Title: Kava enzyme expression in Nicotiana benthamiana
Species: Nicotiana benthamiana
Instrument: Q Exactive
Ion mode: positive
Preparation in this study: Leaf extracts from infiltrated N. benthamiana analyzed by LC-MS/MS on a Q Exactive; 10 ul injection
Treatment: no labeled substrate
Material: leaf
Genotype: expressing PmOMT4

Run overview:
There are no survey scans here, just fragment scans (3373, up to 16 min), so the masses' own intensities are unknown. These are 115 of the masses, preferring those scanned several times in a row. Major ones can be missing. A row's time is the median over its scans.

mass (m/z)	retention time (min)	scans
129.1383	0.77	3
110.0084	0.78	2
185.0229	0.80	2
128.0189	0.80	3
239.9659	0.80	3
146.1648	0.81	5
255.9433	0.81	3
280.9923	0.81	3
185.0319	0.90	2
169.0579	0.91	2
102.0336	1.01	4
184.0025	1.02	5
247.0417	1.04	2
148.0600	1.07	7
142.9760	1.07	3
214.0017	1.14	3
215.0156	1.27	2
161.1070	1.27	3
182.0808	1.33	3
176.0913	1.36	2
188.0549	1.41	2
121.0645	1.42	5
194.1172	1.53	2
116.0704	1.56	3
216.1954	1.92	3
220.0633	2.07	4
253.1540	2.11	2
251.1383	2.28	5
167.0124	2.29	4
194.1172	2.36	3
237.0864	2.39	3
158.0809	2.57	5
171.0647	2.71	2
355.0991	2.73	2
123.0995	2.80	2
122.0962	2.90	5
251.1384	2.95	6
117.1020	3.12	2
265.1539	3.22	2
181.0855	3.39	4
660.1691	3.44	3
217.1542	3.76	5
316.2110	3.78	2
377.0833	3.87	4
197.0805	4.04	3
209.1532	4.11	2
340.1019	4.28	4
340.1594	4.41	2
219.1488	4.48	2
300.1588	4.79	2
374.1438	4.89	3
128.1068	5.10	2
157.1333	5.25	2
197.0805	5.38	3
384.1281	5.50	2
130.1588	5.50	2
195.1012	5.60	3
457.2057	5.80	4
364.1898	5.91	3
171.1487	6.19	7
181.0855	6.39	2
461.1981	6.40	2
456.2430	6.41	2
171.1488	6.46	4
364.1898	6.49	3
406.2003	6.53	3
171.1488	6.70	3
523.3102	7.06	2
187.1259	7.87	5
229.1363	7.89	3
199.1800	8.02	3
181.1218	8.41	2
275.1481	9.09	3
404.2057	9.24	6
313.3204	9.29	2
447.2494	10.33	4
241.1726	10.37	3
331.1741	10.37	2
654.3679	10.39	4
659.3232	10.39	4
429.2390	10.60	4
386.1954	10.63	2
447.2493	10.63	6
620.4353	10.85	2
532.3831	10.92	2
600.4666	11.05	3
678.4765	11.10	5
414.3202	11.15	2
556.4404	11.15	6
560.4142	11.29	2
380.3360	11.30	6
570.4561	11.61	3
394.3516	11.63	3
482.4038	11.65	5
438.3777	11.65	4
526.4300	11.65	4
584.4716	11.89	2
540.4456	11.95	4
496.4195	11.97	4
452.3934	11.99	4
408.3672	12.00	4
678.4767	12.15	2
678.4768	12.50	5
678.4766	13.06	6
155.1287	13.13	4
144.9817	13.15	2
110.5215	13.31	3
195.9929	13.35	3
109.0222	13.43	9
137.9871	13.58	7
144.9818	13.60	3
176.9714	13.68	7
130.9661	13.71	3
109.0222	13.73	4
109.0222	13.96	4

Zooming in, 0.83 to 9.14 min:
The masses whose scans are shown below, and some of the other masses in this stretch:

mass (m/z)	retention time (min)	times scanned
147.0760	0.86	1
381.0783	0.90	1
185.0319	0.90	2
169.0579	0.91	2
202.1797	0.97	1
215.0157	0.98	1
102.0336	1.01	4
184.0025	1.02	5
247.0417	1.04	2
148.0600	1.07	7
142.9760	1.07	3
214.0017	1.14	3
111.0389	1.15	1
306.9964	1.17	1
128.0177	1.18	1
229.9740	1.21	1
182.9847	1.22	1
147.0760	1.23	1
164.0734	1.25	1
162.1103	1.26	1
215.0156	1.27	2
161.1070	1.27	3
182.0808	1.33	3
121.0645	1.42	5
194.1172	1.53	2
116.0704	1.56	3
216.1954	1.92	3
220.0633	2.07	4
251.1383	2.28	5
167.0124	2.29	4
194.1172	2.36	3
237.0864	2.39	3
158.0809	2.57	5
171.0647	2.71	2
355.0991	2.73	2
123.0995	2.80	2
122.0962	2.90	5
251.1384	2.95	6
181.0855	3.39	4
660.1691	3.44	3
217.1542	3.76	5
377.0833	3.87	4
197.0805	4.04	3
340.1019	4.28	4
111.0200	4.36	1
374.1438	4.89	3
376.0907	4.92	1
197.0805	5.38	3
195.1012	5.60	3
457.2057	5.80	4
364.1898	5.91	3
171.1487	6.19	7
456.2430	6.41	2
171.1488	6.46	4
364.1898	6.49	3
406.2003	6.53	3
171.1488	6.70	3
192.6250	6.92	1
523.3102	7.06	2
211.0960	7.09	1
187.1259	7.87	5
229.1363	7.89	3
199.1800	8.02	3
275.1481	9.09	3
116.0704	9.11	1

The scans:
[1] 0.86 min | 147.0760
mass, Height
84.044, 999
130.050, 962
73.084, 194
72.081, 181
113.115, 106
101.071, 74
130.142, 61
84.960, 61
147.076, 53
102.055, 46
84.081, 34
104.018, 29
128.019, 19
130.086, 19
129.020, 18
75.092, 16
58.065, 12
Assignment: Glutamine, C5H10N2O3, [M+H]+, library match (level 2). SMILES N=C(O)CCC(N)C(=O)O. Belongs to Organic acids and derivatives / Carboxylic acids and derivatives.
Peak formulas, by exact mass: 147.076: precursor; 130.050: C5H8NO3+ loss of NH3; 102.055: C4H8NO2+ loss of CH3NO; 101.071: C4H9N2O+ loss of CH2O2; 84.044: C4H6NO+ loss of CH5NO2

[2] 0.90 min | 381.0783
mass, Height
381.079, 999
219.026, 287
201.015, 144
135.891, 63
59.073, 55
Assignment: Composition C15H18NaO10+; not identified further.
Peak formulas, by exact mass: 381.079: precursor; 219.026: C9H8NaO5+; 201.015: C9H6NaO4+

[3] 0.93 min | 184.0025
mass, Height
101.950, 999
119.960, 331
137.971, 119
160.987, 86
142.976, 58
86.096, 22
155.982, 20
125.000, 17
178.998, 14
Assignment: Likely inorganic or metal-containing ion.

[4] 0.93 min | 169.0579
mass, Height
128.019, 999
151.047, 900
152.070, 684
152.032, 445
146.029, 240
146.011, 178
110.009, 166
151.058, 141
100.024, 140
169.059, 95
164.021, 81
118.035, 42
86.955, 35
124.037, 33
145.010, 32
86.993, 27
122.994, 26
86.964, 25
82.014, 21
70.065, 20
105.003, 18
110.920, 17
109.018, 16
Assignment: Appears at about the same time as scan 1, and together they fit one molecule, C5H10N2O3, as [M+H]+ there and [M+Na]+ here. Likely Glutamine, NC(=O)CCC(N)C(=O)O (C5H10N2O3, [M+Na]+). Class: Carboxylic acids and derivatives.
Structure candidates for C5H10N2O3 [M+Na]+, most likely first: Glutamine, NC(=O)CCC(N)C(=O)O 87%; none of these 13%
Peak formulas, by exact mass: 169.059: precursor; 152.032: C5H7NNaO3+ loss of NH3; 151.047: C5H8N2NaO2+ loss of H2O

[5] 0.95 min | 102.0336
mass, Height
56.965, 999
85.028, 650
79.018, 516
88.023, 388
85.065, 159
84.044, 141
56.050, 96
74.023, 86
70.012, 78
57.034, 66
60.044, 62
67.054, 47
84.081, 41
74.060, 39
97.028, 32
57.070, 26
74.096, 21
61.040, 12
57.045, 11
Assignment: No confident formula. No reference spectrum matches.

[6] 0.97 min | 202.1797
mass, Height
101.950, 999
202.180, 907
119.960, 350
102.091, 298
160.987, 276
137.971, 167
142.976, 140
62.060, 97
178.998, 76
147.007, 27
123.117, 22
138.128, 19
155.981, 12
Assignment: Composition C11H24NO2+; not identified further. Much of the strong signal is not assigned to this ion.

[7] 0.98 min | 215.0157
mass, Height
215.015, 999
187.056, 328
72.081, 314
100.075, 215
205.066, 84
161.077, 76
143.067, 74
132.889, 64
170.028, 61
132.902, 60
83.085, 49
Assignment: No confident formula. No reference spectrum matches.

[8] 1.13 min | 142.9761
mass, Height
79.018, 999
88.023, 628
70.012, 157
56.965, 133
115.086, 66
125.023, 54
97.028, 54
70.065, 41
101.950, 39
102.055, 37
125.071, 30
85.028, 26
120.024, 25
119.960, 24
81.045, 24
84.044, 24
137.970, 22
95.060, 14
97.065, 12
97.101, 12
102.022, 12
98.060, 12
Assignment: No confident formula. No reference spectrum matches.

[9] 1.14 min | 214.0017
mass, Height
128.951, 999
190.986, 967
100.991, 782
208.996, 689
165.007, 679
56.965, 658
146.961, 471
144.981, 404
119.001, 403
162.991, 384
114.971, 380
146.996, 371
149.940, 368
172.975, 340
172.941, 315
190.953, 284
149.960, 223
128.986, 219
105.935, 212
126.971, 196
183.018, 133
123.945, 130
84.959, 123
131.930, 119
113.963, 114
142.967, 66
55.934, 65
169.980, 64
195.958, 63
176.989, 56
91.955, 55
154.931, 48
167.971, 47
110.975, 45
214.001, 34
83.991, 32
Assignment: Likely inorganic or metal-containing ion.

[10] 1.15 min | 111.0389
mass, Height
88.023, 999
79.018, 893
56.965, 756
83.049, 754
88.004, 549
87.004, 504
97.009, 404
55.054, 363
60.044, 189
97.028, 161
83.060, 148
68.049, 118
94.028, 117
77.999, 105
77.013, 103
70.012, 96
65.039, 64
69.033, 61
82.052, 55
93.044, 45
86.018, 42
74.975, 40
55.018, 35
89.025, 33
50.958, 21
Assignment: Fragments with one fitting formula: 60.044 C2H6NO+. No confident formula. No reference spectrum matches.

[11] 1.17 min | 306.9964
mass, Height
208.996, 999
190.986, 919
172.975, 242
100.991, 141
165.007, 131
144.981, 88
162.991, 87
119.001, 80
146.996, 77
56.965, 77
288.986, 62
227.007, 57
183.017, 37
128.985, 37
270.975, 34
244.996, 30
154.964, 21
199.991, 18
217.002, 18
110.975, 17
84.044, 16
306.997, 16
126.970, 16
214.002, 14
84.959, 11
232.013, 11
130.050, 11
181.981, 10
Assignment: Probably not a sample metabolite as such: calcium adduct ion, CaC8H11O10+.

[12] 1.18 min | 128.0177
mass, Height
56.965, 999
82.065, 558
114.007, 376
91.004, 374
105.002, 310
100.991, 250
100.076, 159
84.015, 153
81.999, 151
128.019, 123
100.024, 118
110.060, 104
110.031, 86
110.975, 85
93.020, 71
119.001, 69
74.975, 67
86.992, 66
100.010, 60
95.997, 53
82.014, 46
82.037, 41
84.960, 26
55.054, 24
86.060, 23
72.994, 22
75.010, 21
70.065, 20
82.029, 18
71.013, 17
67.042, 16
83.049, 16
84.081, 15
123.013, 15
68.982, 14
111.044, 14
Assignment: No confident formula. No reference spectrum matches.

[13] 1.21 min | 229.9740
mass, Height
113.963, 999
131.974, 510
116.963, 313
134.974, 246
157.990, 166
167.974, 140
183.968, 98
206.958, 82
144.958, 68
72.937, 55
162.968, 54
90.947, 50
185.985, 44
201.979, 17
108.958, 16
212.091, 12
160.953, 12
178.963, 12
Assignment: Likely inorganic or metal-containing ion.

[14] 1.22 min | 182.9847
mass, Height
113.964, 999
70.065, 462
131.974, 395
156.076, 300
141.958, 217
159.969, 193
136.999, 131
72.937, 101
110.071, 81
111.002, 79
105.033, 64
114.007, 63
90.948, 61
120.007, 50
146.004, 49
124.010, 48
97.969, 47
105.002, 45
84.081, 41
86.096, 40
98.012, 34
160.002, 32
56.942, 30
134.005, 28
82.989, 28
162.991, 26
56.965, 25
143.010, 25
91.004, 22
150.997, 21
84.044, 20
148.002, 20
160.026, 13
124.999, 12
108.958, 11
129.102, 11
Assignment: Likely inorganic or metal-containing ion. This scan alone may not settle the call.

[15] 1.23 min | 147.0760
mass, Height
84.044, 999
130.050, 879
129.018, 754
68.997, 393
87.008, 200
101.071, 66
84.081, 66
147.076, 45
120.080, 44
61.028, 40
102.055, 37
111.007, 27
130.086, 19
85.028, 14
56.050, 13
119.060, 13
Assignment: Likely Glutamine, NC(=O)CCC(N)C(=O)O (C5H10N2O3, [M+H]+). Class: Carboxylic acids and derivatives.
Structure candidates for C5H10N2O3 [M+H]+, most likely first: Glutamine, NC(=O)CCC(N)C(=O)O 82%; [(1R)-1,4-diamino-4-oxobutyl] formate, NC(=O)CCC(N)OC=O 4%; none of these 14%
Peak formulas, by exact mass: 147.076: precursor; 130.050: C5H8NO3+ loss of NH3; 101.071: C4H9N2O+ loss of CH2O2; 87.008: C3H3O3+ loss of C2H8N2; 84.044: C4H6NO+ loss of CH5NO2; 68.997: C3HO2+; 61.028: C2H5O2+ loss of C3H6N2O

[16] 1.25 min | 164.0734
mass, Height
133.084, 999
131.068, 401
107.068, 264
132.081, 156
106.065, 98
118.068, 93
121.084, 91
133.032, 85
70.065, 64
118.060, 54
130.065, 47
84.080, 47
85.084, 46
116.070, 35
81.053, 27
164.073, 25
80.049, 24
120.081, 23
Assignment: Composition C6H14NO2S+; not identified further.

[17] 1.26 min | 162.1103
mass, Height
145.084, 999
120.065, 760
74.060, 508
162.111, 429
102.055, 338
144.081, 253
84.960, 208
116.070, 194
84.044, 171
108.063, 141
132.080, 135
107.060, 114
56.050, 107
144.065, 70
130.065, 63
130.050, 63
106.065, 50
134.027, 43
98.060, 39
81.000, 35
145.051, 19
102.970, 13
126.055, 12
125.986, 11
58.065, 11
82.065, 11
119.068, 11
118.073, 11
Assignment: Composition C10H13N2+; not identified further. What was isolated is the M+1 isotope of that ion.

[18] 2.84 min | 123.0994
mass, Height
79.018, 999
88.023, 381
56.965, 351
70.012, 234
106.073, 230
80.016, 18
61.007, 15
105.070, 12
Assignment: Ion formula probably C8H12N+. What was isolated is the M+1 isotope of that ion.

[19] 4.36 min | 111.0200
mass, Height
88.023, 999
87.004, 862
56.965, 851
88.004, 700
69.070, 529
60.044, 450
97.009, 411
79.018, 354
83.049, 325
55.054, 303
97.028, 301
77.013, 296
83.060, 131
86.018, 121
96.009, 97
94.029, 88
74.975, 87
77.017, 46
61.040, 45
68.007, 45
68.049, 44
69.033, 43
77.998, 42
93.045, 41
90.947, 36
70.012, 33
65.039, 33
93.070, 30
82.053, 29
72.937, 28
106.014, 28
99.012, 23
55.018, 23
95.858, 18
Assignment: No confident formula. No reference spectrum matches.

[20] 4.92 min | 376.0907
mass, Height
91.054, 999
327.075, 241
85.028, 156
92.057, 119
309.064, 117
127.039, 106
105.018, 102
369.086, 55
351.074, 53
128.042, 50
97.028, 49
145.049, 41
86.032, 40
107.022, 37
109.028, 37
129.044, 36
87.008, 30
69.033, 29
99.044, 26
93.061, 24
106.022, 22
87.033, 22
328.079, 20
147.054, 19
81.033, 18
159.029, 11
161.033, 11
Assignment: Fragments with one fitting formula: 127.039 C6H7O3+, 105.018 C3H5O4+, 91.054 C7H7+, 85.028 C4H5O2+. No confident formula. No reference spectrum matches.

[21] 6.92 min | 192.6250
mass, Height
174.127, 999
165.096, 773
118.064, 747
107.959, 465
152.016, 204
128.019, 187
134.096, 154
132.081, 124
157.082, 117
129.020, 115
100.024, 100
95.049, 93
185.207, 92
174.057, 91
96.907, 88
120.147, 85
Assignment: No confident formula. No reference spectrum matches.

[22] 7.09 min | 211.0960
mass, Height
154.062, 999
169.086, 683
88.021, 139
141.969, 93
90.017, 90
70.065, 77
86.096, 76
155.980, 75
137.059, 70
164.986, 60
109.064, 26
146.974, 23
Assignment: Tentatively 3',4',5'-Trimethoxyacetophenone, COc1cc(C(C)=O)cc(OC)c1OC (C11H14O4, [M+H]+). Class: Organooxygen compounds.
Structure candidates for C11H14O4 [M+H]+, most likely first: 3',4',5'-Trimethoxyacetophenone, COc1cc(C(C)=O)cc(OC)c1OC 61%; (2,6-dimethoxy-4-methylphenyl) acetate, COc1cc(C)cc(OC)c1OC(C)=O 3%; 1-(2-hydroxy-3,5-dimethoxy-4-methylphenyl)ethanone, COc1cc(C(C)=O)c(O)c(OC)c1C 3%; none of these 33%
Peak formulas, by exact mass: 169.086: C9H13O3+ loss of C2H2O; 154.062: C8H10O3+•; 137.059: C8H9O2+ loss of C3H6O2

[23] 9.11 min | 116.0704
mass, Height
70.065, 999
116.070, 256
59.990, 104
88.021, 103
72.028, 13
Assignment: Likely Proline, O=C(O)C1CCCN1 (C5H9NO2, [M+H]+). Class: Carboxylic acids and derivatives.
Structure candidates for C5H9NO2 [M+H]+, most likely first: Proline, O=C(O)C1CCCN1 78%; 2-(prop-1-enylamino)acetic acid, CC=CNCC(=O)O 4%; none of these 18%
Peak formulas, by exact mass: 116.070: precursor; 70.065: C4H8N+ pyrrolinium (proline/pyrrolidine immonium)

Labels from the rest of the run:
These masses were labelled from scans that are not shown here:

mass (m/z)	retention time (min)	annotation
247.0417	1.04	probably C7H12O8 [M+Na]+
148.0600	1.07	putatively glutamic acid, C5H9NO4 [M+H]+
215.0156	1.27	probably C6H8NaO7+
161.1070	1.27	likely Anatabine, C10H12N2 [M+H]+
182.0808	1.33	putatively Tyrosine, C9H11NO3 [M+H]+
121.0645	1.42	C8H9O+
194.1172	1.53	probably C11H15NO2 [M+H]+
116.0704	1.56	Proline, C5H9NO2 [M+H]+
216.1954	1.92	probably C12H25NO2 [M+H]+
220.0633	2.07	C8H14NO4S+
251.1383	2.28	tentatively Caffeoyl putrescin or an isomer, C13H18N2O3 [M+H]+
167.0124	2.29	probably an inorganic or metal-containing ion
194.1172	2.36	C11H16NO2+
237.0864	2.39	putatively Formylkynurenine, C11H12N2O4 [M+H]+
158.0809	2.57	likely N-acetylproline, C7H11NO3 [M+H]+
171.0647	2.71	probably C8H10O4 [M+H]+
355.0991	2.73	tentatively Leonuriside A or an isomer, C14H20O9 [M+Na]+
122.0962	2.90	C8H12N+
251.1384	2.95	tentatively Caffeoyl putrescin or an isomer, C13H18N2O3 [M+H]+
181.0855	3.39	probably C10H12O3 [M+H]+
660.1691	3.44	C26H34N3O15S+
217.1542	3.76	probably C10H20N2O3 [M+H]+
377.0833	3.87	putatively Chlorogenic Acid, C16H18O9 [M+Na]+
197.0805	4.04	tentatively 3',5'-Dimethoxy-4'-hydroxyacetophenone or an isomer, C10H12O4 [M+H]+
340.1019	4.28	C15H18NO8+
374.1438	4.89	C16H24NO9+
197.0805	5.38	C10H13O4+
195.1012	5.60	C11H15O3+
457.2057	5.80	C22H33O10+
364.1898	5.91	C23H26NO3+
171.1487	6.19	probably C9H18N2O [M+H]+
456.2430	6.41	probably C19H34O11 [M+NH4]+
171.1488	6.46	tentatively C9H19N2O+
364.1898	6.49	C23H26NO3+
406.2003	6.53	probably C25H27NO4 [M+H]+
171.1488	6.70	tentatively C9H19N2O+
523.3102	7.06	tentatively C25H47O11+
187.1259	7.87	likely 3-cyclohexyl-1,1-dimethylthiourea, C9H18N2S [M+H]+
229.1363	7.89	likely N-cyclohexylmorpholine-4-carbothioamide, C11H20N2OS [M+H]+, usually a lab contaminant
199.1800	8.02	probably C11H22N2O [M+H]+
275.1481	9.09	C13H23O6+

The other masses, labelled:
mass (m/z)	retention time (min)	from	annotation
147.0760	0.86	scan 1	putatively Glutamine, C5H10N2O3 [M+H]+
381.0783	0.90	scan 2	C15H18NaO10+
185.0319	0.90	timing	probably [M+K]+ of the molecule that gives 147.0760 (putatively Glutamine)
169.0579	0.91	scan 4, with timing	probably [M+Na]+ of the molecule that gives 147.0760 (putatively Glutamine)
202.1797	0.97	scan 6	probably C11H24NO2+ (the spectrum may be mixed)
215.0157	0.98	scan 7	unknown
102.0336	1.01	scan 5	unknown
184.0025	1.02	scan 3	probably an inorganic or metal-containing ion
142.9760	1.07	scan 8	unknown
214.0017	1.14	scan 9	probably an inorganic or metal-containing ion
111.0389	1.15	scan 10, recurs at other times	unknown (perhaps background, or a peak's tail)
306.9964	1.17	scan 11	probably a calcium adduct ion
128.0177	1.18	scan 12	unknown
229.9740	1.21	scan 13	probably an inorganic or metal-containing ion
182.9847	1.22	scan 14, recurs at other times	probably an inorganic or metal-containing ion (perhaps background, or a peak's tail)
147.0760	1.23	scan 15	likely Glutamine, C5H10N2O3 [M+H]+
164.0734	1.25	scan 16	probably C6H14NO2S+
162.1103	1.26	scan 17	perhaps an isotope peak of C10H13N2+
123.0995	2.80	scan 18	perhaps an isotope peak of C8H12N+
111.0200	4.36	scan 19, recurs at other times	unknown (perhaps background, or a peak's tail)
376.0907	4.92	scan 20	unknown
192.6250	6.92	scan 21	unknown
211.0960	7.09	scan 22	tentatively 3',4',5'-Trimethoxyacetophenone, C11H14O4 [M+H]+
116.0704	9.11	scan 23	likely Proline, C5H9NO2 [M+H]+

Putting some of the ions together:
- At 0.86 min, 3 masses probably come from one molecule, putatively Glutamine (C5H10N2O3): 147.0760 [M+H]+, 169.0579 [M+Na]+ and 185.0319 [M+K]+.